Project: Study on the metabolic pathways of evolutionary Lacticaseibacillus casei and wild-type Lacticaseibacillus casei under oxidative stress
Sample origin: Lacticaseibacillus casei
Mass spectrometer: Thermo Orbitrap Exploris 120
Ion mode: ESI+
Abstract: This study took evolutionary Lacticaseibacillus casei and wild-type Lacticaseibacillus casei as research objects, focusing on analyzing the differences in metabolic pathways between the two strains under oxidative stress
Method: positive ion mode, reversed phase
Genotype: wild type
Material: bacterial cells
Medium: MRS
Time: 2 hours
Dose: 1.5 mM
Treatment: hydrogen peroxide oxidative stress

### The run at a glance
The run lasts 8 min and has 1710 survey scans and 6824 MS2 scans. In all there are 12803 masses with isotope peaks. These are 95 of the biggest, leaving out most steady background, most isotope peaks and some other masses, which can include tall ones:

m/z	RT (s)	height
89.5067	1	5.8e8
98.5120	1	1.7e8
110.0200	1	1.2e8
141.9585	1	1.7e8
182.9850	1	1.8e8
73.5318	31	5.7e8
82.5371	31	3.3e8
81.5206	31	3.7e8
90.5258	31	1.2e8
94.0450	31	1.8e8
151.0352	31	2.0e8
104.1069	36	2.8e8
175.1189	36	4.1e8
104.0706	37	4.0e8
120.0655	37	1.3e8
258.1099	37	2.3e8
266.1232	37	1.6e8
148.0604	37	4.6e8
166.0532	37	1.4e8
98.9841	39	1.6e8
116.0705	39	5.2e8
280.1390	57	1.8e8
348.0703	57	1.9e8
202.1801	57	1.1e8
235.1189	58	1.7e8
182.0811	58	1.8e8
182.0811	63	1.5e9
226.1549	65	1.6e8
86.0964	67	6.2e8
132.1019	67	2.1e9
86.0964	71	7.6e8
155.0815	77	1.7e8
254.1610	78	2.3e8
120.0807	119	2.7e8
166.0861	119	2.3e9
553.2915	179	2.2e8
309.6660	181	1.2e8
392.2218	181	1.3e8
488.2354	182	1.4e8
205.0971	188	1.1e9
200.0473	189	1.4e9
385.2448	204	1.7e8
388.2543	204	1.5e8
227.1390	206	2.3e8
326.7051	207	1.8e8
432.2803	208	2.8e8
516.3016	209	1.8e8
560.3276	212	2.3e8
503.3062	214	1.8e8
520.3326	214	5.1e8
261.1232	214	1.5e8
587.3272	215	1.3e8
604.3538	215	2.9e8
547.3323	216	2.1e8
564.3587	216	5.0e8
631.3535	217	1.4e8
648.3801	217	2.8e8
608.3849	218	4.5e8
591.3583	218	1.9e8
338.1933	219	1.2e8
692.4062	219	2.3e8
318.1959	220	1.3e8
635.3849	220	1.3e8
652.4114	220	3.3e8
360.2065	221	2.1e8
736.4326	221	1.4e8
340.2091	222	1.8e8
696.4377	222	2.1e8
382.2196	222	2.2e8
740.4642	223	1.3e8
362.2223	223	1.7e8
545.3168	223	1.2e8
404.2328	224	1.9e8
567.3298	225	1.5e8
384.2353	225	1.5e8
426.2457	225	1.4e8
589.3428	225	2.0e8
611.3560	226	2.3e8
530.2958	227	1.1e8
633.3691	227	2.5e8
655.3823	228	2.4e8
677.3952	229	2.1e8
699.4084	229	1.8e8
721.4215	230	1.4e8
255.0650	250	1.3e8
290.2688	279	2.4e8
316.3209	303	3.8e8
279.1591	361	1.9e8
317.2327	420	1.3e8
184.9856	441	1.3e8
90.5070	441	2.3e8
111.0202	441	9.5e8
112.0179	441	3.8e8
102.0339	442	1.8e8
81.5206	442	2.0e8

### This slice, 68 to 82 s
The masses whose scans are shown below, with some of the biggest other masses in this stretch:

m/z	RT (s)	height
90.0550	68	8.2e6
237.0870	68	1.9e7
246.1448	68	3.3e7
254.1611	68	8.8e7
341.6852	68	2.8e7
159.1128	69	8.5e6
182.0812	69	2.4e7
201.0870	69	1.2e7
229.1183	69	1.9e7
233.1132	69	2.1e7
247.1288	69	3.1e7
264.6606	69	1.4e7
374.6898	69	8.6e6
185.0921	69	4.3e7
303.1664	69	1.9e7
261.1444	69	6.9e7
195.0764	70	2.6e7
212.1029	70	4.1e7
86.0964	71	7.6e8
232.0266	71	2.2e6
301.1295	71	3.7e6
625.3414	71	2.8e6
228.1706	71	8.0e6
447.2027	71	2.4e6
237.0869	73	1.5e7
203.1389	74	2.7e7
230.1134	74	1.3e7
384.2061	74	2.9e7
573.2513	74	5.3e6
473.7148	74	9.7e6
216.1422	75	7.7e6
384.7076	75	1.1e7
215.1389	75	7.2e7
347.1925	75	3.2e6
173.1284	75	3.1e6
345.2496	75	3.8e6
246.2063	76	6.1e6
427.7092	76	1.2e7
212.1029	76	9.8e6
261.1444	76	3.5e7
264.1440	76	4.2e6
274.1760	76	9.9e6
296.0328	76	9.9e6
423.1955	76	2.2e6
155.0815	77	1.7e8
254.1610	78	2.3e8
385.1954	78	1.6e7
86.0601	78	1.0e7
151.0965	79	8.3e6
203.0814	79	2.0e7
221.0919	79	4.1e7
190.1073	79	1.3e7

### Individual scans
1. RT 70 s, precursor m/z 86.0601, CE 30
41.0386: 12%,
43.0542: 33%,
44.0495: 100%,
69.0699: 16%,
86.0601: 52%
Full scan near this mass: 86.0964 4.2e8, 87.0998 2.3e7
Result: Likely formula C4H7NO ([M+H]+, ion C4H8NO+). The spectrum may be mixed.
Fragment ions:
  41.0386 = C3H5+ (loss of CH3NO)
  43.0542 = C3H7+ (loss of HNCO)
  44.0495 = C2H6N+ (loss of C2H2O)
  86.0601 = C4H8NO+ precursor
Structure candidates for C4H7NO [M+H]+, most likely first:
  pyrrolidin-3-one, O=C1CCNC1 10%
  2-methylazetidin-3-one, CC1NCC1=O 3%
  none of these 87%

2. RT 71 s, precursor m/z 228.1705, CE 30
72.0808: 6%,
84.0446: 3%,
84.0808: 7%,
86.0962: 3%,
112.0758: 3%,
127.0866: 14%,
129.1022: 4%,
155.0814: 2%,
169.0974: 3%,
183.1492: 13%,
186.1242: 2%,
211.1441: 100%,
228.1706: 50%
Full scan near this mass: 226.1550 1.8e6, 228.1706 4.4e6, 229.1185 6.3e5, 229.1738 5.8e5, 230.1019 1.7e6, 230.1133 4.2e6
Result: Likely formula C11H21N3O2 ([M+H]+, ion C11H22N3O2+).
Fragment ions:
  72.0808 = C4H10N+
  84.0808 = C5H10N+
  127.0866 = C6H11N2O+
  129.1022 = C6H13N2O+ (loss of C5H9NO)
  183.1492 = C10H19N2O+ (loss of CH3NO)
  211.1441 = C11H19N2O2+ (loss of NH3)
  228.1706 = C11H22N3O2+ precursor
Structure candidates for C11H21N3O2 [M+H]+, most likely first:
  3-(4-aminobutyl)-6-propan-2-ylpiperazine-2,5-dione, CC(C)C1NC(=O)C(CCCCN)NC1=O (in silico) 18%
  none of these 82%

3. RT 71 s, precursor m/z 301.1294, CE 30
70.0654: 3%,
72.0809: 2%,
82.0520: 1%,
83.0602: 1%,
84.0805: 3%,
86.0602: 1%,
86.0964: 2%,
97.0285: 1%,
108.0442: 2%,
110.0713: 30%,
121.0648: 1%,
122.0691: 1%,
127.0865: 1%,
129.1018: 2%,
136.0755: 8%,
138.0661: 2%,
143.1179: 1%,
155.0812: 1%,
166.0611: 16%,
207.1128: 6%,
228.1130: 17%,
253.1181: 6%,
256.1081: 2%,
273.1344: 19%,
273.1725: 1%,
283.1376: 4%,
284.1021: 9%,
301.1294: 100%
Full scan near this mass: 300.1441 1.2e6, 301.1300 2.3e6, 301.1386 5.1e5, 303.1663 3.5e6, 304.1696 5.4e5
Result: The ion is C15H17N4O3+. Class: Carboxylic acids and derivatives.
Fragment ions:
  70.0654 = C4H8N+
  72.0809 = C4H10N+
  84.0805 = C5H10N+
  86.0964 = C5H12N+
  108.0442 = C6H6NO+
  110.0713 = C5H8N3+
  127.0865 = C6H11N2O+
  136.0755 = C8H10NO+
  138.0661 = C6H8N3O+
  166.0611 = C7H8N3O2+
  207.1128 = C11H15N2O2+ (loss of C4H2N2O)
  228.1130 = C13H14N3O+ (loss of C2H3NO2)
  256.1081 = C14H14N3O2+ (loss of CH3NO)
  273.1344 = C14H17N4O2+ (loss of CO)
  284.1021 = C15H14N3O3+ (loss of NH3)
  301.1294 = C15H17N4O3+ precursor
Structure candidates, most likely first:
  YH dipeptide, NC(Cc1ccc(O)cc1)C(=O)NC(Cc1cnc[nH]1)C(=O)O as [M+H-H2O]+ 24%
  histidyltyrosine, NC(Cc1cnc[nH]1)C(=O)NC(Cc1ccc(O)cc1)C(=O)O as [M+H-H2O]+ 5%
  O=C1NC(Cc2cnc[nH]2)C(=O)NC1Cc1ccc(O)cc1 as [M+H]+ (in silico) 3%
  none of these 68%

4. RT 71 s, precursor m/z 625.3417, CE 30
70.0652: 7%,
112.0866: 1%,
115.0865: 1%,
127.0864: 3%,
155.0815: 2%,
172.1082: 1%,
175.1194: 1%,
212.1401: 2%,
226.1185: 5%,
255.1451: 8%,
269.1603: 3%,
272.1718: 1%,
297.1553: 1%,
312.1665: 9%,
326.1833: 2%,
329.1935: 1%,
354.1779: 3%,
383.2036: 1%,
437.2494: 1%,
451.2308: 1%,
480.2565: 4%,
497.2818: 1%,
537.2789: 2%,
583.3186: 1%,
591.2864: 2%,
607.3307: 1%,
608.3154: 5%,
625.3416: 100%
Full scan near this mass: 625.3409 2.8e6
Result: Mass differences fit NH3 to 608.3154, H2O to 607.3307. Fragments with one fitting formula: 172.1082 C7H14N3O2+, 155.0815 C7H11N2O2+, 127.0864 C6H11N2O+, 115.0865 C5H11N2O+, 112.0866 C5H10N3+, 70.0652 C4H8N+. Commonly read as 70.0652 (proline immonium), though other structures fit.

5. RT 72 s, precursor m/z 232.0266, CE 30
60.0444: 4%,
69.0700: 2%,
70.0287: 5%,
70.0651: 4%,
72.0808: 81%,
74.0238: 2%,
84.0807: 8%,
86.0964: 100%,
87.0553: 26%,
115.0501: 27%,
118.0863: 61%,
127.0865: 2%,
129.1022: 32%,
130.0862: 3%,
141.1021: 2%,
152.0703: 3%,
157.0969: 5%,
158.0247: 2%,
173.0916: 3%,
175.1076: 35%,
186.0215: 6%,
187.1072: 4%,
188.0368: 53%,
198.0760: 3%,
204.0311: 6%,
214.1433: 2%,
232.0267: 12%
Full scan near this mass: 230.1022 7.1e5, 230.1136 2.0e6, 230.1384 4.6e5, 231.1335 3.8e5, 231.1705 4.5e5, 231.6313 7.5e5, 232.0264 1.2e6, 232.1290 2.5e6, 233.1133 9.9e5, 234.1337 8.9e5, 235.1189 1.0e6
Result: Mass differences fit CO2 to 188.0368. The spectrum may be mixed.

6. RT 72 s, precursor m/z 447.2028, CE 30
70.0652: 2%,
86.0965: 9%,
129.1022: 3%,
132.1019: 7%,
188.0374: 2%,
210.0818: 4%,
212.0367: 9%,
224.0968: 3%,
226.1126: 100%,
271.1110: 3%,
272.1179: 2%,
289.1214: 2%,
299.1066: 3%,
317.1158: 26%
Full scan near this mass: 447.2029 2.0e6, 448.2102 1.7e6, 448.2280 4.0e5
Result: Fragments with one fitting formula: 132.1019 C6H14NO2+, 86.0965 C5H12N+.

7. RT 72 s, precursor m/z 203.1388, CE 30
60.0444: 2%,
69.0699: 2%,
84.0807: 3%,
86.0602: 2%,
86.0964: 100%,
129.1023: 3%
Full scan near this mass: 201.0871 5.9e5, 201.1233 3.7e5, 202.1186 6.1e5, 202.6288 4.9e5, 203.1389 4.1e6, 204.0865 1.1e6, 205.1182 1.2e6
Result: The ion is C9H19N2O3+. Class: Carboxylic acids and derivatives.
Fragment ions:
  86.0964 = C5H12N+

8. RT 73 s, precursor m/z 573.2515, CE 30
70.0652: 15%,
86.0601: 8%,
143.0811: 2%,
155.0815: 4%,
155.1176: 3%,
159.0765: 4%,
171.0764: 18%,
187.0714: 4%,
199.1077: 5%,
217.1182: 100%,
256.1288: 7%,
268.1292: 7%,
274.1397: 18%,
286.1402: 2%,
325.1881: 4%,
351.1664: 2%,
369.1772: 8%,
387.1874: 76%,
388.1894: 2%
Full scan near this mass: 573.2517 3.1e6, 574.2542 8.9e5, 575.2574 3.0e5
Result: Likely formula C23H36N6O11 ([M+H]+, ion C23H37N6O11+).
Fragment ions:
  70.0652 = C4H8N+
  86.0601 = C4H8NO+
  155.0815 = C7H11N2O2+
  171.0764 = C7H11N2O3+
  187.0714 = C7H11N2O4+
  199.1077 = C9H15N2O3+
  217.1182 = C9H17N2O4+
  256.1288 = C11H18N3O4+
  268.1292 = C12H18N3O4+
  274.1397 = C11H20N3O5+
  369.1772 = C16H25N4O6+
  387.1874 = C16H27N4O7+
Structure candidates for C23H36N6O11 [M+H]+, most likely first:
  CC(O)C(NC(=O)C1CCCN1C(=O)CNC(=O)C1CC(O)CN1C(=O)C(CCC(=O)O)NC(=O)CN)C(=O)O (in silico) 17%
  none of these 83%

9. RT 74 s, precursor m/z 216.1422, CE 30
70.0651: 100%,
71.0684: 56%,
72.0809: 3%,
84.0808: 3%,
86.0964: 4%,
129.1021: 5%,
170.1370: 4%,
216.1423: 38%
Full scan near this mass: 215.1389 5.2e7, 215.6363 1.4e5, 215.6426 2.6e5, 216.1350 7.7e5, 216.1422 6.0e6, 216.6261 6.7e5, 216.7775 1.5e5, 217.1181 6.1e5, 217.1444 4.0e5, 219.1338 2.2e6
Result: Likely H-Pro-Val-OH, CC(C)C(NC(=O)C1CCCN1)C(=O)O or a close isomer (C10H18N2O3, [M+H]+). What was isolated is the M+1 isotope of that ion.

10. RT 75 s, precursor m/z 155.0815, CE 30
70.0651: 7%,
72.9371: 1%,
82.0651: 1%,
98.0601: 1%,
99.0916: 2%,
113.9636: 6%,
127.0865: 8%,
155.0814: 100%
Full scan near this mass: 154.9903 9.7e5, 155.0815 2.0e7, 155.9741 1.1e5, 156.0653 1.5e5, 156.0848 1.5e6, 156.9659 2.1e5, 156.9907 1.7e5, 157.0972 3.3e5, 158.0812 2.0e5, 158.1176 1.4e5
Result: The ion is C7H11N2O2+. Possibly formed in the source.
Fragment ions:
  70.0651 = C4H8N+ (loss of C3H3NO2)
  82.0651 = C5H8N+ (loss of C2H3NO2)
  98.0601 = C5H8NO+ (loss of C2H3NO)
  99.0916 = C5H11N2+ (loss of C2O2)
  127.0865 = C6H11N2O+ (loss of CO)
  155.0814 = C7H11N2O2+ precursor

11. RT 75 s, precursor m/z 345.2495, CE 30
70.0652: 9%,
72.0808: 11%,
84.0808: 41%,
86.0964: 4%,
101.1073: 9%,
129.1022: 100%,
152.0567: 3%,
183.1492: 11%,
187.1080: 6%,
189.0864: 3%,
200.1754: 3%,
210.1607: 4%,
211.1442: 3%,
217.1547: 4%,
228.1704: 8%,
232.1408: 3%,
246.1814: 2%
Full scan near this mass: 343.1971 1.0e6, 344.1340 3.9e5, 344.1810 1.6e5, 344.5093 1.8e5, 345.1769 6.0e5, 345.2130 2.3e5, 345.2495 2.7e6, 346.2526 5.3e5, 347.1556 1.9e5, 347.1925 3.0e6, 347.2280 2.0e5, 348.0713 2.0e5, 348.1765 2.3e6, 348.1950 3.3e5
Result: Likely formula C16H32N4O4 ([M+H]+, ion C16H33N4O4+).
Fragment ions:
  70.0652 = C4H8N+
  72.0808 = C4H10N+
  84.0808 = C5H10N+
  101.1073 = C5H13N2+
  129.1022 = C6H13N2O+
  183.1492 = C10H19N2O+
  187.1080 = C8H15N2O3+
  228.1704 = C11H22N3O2+
Structure candidates for C16H32N4O4 [M+H]+, most likely first:
  Lys-Val-Val, CC(C)C(NC(=O)C(NC(=O)C(N)CCCCN)C(C)C)C(=O)O 44%
  none of these 56%

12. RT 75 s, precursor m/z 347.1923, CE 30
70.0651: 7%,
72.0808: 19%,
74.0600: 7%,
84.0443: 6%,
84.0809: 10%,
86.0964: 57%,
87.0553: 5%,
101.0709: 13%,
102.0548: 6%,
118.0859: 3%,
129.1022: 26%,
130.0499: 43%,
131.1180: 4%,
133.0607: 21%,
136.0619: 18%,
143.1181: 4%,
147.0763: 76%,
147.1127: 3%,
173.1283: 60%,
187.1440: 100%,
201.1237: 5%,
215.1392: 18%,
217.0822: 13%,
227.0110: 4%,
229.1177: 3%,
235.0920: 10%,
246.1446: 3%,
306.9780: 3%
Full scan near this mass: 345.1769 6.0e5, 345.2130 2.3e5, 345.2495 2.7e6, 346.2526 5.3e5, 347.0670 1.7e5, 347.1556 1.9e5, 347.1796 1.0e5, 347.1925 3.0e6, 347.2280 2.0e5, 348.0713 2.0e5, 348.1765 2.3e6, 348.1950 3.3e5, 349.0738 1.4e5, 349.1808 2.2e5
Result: Likely formula C14H26N4O6 ([M+H]+, ion C14H27N4O6+).
Fragment ions:
  70.0651 = C4H8N+
  72.0808 = C4H10N+
  74.0600 = C3H8NO+
  84.0443 = C4H6NO+
  84.0809 = C5H10N+
  86.0964 = C5H12N+
  87.0553 = C3H7N2O+
  101.0709 = C4H9N2O+
  102.0548 = C4H8NO2+
  129.1022 = C6H13N2O+
  130.0499 = C5H8NO3+
  133.0607 = C4H9N2O3+
  143.1181 = C7H15N2O+
  147.0763 = C5H11N2O3+
  173.1283 = C8H17N2O2+
  187.1440 = C9H19N2O2+
  201.1237 = C9H17N2O3+
  215.1392 = C10H19N2O3+
  217.0822 = C8H13N2O5+
  235.0920 = C8H15N2O6+
Structure candidates for C14H26N4O6 [M+H]+, most likely first:
  Leu-Ser-Gln, CC(C)CC(N)C(=O)NC(CO)C(=O)NC(CCC(N)=O)C(=O)O 8%
  Ser-Leu-Gln, CC(C)CC(NC(=O)C(N)CO)C(=O)NC(CCC(N)=O)C(=O)O 6%
  none of these 86%

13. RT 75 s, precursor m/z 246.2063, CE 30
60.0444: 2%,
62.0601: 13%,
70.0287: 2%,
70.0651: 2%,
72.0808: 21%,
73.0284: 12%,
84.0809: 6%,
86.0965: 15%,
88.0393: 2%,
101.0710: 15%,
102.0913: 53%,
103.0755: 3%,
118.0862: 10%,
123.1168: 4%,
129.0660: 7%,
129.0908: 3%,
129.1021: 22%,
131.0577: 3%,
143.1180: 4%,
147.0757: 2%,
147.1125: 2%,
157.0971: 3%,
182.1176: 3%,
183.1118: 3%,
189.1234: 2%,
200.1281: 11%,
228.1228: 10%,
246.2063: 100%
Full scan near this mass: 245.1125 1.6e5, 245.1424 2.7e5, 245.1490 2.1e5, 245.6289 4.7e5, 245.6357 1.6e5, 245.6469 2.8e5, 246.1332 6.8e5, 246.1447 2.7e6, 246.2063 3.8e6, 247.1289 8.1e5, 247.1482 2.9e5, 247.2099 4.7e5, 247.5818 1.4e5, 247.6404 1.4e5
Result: Tentative composition C13H28NO3+. The spectrum may be mixed.
Fragment ions:
  62.0601 = C2H8NO+
  72.0808 = C4H10N+
  73.0284 = C3H5O2+
  84.0809 = C5H10N+
  86.0965 = C5H12N+
  102.0913 = C5H12NO+
  118.0862 = C5H12NO2+
  123.1168 = C9H15+
  129.0908 = C7H13O2+
  246.2063 = C13H28NO3+ precursor

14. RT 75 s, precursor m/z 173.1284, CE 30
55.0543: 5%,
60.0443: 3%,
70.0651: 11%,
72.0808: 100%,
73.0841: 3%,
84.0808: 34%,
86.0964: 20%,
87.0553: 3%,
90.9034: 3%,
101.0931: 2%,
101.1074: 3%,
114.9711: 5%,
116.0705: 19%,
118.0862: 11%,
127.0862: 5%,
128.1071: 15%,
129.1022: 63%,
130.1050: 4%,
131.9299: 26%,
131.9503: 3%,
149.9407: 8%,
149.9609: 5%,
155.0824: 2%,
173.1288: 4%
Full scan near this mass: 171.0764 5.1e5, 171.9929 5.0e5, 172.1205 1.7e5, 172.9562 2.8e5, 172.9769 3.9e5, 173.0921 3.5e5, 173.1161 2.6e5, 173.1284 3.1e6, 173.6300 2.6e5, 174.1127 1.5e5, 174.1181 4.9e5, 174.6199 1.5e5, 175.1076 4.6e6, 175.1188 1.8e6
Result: Likely formula C8H16N2O2 ([M+H]+, ion C8H17N2O2+).
Fragment ions:
  55.0543 = C4H7+
  70.0651 = C4H8N+
  72.0808 = C4H10N+
  84.0808 = C5H10N+ (loss of C3H7NO2)
  86.0964 = C5H12N+ (loss of C3H5NO2)
  116.0705 = C5H10NO2+ (loss of C3H7N)
  118.0862 = C5H12NO2+ (loss of C3H5N)
  127.0862 = C6H11N2O+ (loss of C2H6O)
  128.1071 = C7H14NO+ (loss of CH3NO)
  129.1022 = C6H13N2O+ (loss of C2H4O)
  173.1288 = C8H17N2O2+ precursor

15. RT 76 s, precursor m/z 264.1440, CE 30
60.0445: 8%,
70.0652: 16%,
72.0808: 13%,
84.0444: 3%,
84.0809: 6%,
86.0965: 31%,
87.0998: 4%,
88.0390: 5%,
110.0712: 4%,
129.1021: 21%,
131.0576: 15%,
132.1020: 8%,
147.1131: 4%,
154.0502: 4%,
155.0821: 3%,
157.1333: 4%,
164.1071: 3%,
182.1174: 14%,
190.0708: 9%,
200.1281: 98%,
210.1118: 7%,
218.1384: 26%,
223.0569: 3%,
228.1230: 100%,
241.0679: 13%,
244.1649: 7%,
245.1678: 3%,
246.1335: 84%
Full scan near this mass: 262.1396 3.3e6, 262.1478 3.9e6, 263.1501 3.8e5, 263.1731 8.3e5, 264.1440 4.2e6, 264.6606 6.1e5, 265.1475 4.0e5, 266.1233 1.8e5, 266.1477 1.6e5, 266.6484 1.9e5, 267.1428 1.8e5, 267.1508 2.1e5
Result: Likely formula C11H21NO6 ([M+H]+, ion C11H22NO6+).
Fragment ions:
  60.0445 = C2H6NO+
  70.0652 = C4H8N+
  72.0808 = C4H10N+
  84.0809 = C5H10N+
  86.0965 = C5H12N+
  88.0390 = C3H6NO2+
  132.1020 = C6H14NO2+
  182.1174 = C10H16NO2+
  190.0708 = C7H12NO5+ (loss of C4H10O)
  200.1281 = C10H18NO3+ (loss of CH2O2 + H2O)
  210.1118 = C11H16NO3+ (loss of 3 H2O)
  218.1384 = C10H20NO4+ (loss of CH2O2)
  228.1230 = C11H18NO4+ (loss of 2 H2O)
  246.1335 = C11H20NO5+ (loss of H2O)
Structure candidates for C11H21NO6 [M+H]+, most likely first:
  CC(C)CC(NCC(=O)C(O)C(O)CO)C(=O)O 42%
  CC(C)CC(NCC1(O)OCC(O)C1O)C(=O)O (in silico) 6%
  CCC(C)C(NCC(=O)C(O)C(O)CO)C(=O)O 4%
  none of these 48%

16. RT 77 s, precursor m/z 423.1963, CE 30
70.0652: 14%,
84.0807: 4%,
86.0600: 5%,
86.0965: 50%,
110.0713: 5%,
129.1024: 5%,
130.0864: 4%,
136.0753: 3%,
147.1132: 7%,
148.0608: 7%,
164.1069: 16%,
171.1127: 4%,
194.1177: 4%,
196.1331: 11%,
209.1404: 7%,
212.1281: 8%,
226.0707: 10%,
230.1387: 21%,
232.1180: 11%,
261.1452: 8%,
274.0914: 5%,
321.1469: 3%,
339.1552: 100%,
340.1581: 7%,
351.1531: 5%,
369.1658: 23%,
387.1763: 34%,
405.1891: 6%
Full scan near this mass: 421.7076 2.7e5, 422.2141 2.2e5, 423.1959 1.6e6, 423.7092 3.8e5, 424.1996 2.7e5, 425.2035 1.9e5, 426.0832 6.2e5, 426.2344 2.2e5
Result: Likely formula C17H30N2O10 ([M+H]+, ion C17H31N2O10+).
Fragment ions:
  70.0652 = C4H8N+
  86.0600 = C4H8NO+
  86.0965 = C5H12N+
  129.1024 = C6H13N2O+
  147.1132 = C6H15N2O2+
  148.0608 = C5H10NO4+
  164.1069 = C10H14NO+
  194.1177 = C11H16NO2+
  196.1331 = C11H18NO2+
  212.1281 = C11H18NO3+
  226.0707 = C10H12NO5+
  230.1387 = C11H20NO4+
  232.1180 = C10H18NO5+
  261.1452 = C11H21N2O5+
  274.0914 = C11H16NO7+
  339.1552 = C16H23N2O6+
  369.1658 = C17H25N2O7+ (loss of 3 H2O)
  387.1763 = C17H27N2O8+ (loss of 2 H2O)
Structure candidates for C17H30N2O10 [M+H]+, most likely first:
  N-Fructosyl isoleucylglutamate, CCC(C)C(NCC1(O)OCC(O)C(O)C1O)C(=O)NC(CCC(=O)O)C(=O)O 14%
  CC(C)CC(NCC(=O)C(O)C(O)C(O)CO)C(=O)NC(CCC(=O)O)C(=O)O (in silico) 10%
  none of these 76%

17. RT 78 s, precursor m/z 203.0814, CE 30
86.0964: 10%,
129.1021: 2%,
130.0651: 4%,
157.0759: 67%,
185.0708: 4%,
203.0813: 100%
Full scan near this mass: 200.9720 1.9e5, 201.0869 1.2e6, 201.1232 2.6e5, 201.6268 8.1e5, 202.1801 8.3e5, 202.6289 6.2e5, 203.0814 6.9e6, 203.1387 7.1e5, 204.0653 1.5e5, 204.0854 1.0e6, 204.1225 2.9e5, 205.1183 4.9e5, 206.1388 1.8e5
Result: The ion is C11H11N2O2+.
Fragment ions:
  130.0651 = C9H8N+ (loss of C2H3NO2)
  157.0759 = C10H9N2+ (loss of CH2O2)
  185.0708 = C11H9N2O+ (loss of H2O)
  203.0813 = C11H11N2O2+ precursor

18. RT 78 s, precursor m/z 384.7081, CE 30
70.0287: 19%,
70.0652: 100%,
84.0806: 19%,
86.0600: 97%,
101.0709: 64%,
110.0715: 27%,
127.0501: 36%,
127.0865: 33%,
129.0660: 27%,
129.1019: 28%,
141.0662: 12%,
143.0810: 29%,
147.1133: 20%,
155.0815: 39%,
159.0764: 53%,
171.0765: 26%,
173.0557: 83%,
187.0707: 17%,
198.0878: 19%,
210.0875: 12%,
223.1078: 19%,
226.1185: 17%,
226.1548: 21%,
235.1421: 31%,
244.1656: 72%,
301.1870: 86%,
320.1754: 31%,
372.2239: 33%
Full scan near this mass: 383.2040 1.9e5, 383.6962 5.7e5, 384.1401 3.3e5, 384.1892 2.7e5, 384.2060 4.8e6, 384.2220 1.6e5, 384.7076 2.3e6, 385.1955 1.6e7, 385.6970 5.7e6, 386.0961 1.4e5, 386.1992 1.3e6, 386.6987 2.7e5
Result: Fragments with one fitting formula: 173.0557 C6H9N2O4+, 171.0765 C7H11N2O3+, 159.0764 C6H11N2O3+, 155.0815 C7H11N2O2+, 143.0810 C6H11N2O2+, 141.0662 C6H9N2O2+, 129.1019 C6H13N2O+, 129.0660 C5H9N2O2+, 127.0865 C6H11N2O+, 127.0501 C5H7N2O2+, 110.0715 C5H8N3+, 101.0709 C4H9N2O+, 86.0600 C4H8NO+, 84.0806 C5H10N+, 70.0652 C4H8N+, 70.0287 C3H4NO+. Commonly read as 110.0715 (histidine immonium), 84.0806 (lysine or pipecolate immonium), 70.0652 (proline immonium), though other structures fit. The spectrum may be mixed.

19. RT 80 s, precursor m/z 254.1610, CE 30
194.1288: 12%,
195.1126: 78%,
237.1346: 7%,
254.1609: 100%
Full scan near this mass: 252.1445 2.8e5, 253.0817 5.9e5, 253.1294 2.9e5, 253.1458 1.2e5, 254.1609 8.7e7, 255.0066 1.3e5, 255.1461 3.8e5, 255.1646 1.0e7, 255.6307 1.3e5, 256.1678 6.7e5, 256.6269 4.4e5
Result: The ion is C11H20N5O2+.
Fragment ions:
  194.1288 = C10H16N3O+ (loss of CH4N2O)
  195.1126 = C10H15N2O2+ (loss of CH5N3)
  237.1346 = C11H17N4O2+ (loss of NH3)
  254.1609 = C11H20N5O2+ precursor

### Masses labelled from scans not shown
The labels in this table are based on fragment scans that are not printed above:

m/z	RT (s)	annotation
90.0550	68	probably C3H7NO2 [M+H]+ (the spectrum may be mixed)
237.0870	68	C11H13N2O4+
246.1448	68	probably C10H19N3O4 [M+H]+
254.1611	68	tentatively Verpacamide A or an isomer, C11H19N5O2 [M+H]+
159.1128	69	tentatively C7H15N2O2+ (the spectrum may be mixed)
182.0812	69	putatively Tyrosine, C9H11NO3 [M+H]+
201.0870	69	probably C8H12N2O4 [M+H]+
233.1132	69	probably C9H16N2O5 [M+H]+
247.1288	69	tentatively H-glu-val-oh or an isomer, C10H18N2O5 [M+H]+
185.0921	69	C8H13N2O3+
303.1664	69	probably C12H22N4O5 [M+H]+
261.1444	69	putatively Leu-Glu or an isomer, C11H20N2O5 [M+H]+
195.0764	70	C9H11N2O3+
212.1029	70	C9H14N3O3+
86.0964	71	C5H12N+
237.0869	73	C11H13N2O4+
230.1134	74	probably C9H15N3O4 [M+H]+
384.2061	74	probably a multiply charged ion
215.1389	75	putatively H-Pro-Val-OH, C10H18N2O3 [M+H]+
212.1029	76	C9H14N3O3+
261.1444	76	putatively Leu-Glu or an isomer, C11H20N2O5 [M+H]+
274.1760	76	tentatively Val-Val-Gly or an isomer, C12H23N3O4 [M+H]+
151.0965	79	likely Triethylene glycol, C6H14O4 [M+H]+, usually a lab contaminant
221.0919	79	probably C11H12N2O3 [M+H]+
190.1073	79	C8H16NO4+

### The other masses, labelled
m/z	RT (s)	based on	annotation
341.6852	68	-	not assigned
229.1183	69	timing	probably [M+H-H2O]+ of the molecule that gives 247.1288 (tentatively H-glu-val-oh or an isomer)
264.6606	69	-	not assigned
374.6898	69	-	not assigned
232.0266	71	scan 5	not assigned
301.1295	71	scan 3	C15H17N4O3+
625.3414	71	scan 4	not assigned
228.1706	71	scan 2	probably C11H21N3O2 [M+H]+
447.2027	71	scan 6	not assigned
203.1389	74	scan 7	C9H19N2O3+
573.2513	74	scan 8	probably C23H36N6O11 [M+H]+
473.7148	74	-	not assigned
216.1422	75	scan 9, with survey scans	probably an isotope peak of 215.1389
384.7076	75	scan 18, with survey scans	probably an isotope peak of 384.2061
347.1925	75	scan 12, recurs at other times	probably C14H26N4O6 [M+H]+ (perhaps background, or a peak's tail)
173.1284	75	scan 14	probably C8H16N2O2 [M+H]+
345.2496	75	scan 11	probably C16H32N4O4 [M+H]+
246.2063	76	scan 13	tentatively C13H28NO3+ (the spectrum may be mixed)
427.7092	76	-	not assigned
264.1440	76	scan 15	probably C11H21NO6 [M+H]+
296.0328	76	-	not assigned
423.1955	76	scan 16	probably C17H30N2O10 [M+H]+
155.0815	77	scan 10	C7H11N2O2+
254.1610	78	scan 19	C11H20N5O2+
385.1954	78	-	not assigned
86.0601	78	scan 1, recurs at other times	probably C4H7NO [M+H]+ (the spectrum may be mixed) (perhaps background, or a peak's tail)
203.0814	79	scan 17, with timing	probably [M+H-H2O]+ of the molecule that gives 221.0919 (C11H12N2O3)

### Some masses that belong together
- At 69 s, 2 masses probably come from one molecule, tentatively H-glu-val-oh or an isomer (C10H18N2O5): 247.1288 [M+H]+ and 229.1183 [M+H-H2O]+.
- At 79 s, 2 masses probably come from one molecule, C11H12N2O3: 221.0919 [M+H]+ and 203.0814 [M+H-H2O]+.